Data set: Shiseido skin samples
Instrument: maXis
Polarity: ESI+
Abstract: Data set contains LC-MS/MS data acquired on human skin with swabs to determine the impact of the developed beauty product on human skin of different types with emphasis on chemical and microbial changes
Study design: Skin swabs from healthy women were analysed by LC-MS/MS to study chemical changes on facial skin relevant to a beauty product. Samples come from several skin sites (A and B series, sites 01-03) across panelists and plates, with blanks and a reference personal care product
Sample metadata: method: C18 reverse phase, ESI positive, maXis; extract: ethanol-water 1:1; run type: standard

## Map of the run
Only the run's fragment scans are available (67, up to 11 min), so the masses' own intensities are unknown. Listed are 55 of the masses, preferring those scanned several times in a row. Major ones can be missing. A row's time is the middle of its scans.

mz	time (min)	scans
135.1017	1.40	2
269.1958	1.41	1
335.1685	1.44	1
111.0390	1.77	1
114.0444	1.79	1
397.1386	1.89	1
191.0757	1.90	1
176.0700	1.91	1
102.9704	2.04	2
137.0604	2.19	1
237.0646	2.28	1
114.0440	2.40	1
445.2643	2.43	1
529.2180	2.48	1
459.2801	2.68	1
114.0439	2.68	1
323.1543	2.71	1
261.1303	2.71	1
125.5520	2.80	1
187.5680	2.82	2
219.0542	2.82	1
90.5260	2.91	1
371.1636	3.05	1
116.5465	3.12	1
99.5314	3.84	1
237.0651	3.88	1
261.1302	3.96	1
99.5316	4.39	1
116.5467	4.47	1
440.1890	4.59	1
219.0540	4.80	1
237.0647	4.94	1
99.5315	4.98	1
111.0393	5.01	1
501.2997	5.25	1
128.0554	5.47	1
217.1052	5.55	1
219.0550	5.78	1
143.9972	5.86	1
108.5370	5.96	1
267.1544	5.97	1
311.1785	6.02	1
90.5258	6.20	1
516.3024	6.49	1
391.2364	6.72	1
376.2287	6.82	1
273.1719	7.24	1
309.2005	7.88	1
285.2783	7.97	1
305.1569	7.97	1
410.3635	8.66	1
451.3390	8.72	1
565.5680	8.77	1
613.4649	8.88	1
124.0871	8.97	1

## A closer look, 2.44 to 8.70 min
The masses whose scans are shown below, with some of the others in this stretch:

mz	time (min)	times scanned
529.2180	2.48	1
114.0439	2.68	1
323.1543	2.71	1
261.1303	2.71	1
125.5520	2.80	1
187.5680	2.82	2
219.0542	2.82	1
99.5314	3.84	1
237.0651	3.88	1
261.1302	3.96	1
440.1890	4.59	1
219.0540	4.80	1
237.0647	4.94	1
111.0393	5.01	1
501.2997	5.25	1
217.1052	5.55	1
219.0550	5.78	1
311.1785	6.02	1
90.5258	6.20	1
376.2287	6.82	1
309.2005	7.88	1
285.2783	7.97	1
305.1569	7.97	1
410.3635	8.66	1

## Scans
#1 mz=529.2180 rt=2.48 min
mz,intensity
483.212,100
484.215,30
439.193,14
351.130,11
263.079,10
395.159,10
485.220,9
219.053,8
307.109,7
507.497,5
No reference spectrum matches. Tentative formulas, best first: C27H33N2O9+ 0.52; C34H29N2O4+ 0.10. Top candidate: [M+H]+ of C27H32N2O9. Under C27H33N2O9+: fragment formulas: 483.212 C26H31N2O7+, 395.159 C22H23N2O5+, 307.109 C18H15N2O3+. Precursor loses CH2O2 to 483.212.

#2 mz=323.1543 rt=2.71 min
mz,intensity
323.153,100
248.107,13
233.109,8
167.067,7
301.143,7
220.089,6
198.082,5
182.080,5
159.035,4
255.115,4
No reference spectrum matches. No confident formula.

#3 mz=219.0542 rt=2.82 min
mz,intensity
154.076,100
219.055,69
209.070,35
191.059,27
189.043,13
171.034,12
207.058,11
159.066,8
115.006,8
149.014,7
Tentative composition C14H7N2O+. This ion alone may not settle the call. Some main peaks are unassigned, so the spectrum may be mixed.

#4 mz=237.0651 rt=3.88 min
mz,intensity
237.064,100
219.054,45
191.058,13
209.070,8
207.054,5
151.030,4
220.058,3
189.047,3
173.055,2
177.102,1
Reads as metal adduct ion. (p = 0.87)

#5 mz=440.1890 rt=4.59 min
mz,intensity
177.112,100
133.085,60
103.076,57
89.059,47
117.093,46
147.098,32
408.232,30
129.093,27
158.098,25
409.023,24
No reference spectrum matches. No confident formula. Low-mass fragments fit 117.093 C6H13O2+, 89.059 C4H9O2+. Often a marker: 89.059 (polyethylene glycol unit); isomers are possible.

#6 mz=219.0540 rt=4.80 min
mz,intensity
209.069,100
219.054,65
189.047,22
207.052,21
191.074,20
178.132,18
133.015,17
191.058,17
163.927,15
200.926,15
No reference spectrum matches. No confident formula. Precursor loses CO to 191.058.

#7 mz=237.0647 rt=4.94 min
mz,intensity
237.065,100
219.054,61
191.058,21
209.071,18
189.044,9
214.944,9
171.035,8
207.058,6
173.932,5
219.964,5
Reads as metal adduct ion. (p = 0.87)

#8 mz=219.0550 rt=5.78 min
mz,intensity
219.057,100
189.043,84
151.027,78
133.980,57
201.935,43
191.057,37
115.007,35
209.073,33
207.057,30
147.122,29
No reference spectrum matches. Tentative formulas, best first: C6H11N4O3S+ 0.14. Precursor loses CH2O to 189.043.

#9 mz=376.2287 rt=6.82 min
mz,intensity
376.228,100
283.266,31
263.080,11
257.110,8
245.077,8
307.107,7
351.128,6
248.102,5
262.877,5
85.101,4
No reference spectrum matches. No confident formula. Low-mass fragments fit 85.101 C6H13+.

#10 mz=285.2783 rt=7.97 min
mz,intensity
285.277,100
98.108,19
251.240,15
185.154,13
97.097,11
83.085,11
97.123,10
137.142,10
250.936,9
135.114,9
Peaks explained: 251.240 C17H31O+, 185.154 C11H21O2+, 83.085 C6H11+. Likely formula C18H36O2 ([M+H]+, ion C18H37O2+).

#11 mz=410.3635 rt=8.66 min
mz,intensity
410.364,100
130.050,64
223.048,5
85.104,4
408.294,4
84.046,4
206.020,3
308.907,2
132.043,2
Fragments: 130.050 C5H8NO3+, 84.046 C4H6NO+. Tentative composition C25H48NO3+. (p = 0.55).
Structure candidates for C25H47NO3 [M+H]+, most likely first: 2-octyldodecyl (2S)-5-oxopyrrolidine-2-carboxylate, CCCCCCCCCCC(CCCCCCCC)COC(=O)C1CCC(=O)N1 (12%) | icosyl (2S)-5-oxopyrrolidine-2-carboxylate, CCCCCCCCCCCCCCCCCCCCOC(=O)C1CCC(=O)N1 (4%) | other (84%)

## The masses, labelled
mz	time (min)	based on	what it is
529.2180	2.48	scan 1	no label
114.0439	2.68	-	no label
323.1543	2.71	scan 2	no label
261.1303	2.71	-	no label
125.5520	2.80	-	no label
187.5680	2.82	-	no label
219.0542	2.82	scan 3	tentatively C14H7N2O+ (the spectrum may be mixed)
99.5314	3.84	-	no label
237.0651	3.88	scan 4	probably a metal adduct ion
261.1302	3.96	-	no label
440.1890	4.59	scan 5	no label
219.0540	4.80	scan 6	no label
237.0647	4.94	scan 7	probably a metal adduct ion
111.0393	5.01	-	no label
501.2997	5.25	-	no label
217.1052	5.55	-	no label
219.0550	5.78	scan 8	no label
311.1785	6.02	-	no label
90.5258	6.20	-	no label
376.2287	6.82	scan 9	no label
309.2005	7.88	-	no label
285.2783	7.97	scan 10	probably C18H36O2 [M+H]+
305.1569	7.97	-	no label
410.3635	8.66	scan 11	tentatively C25H48NO3+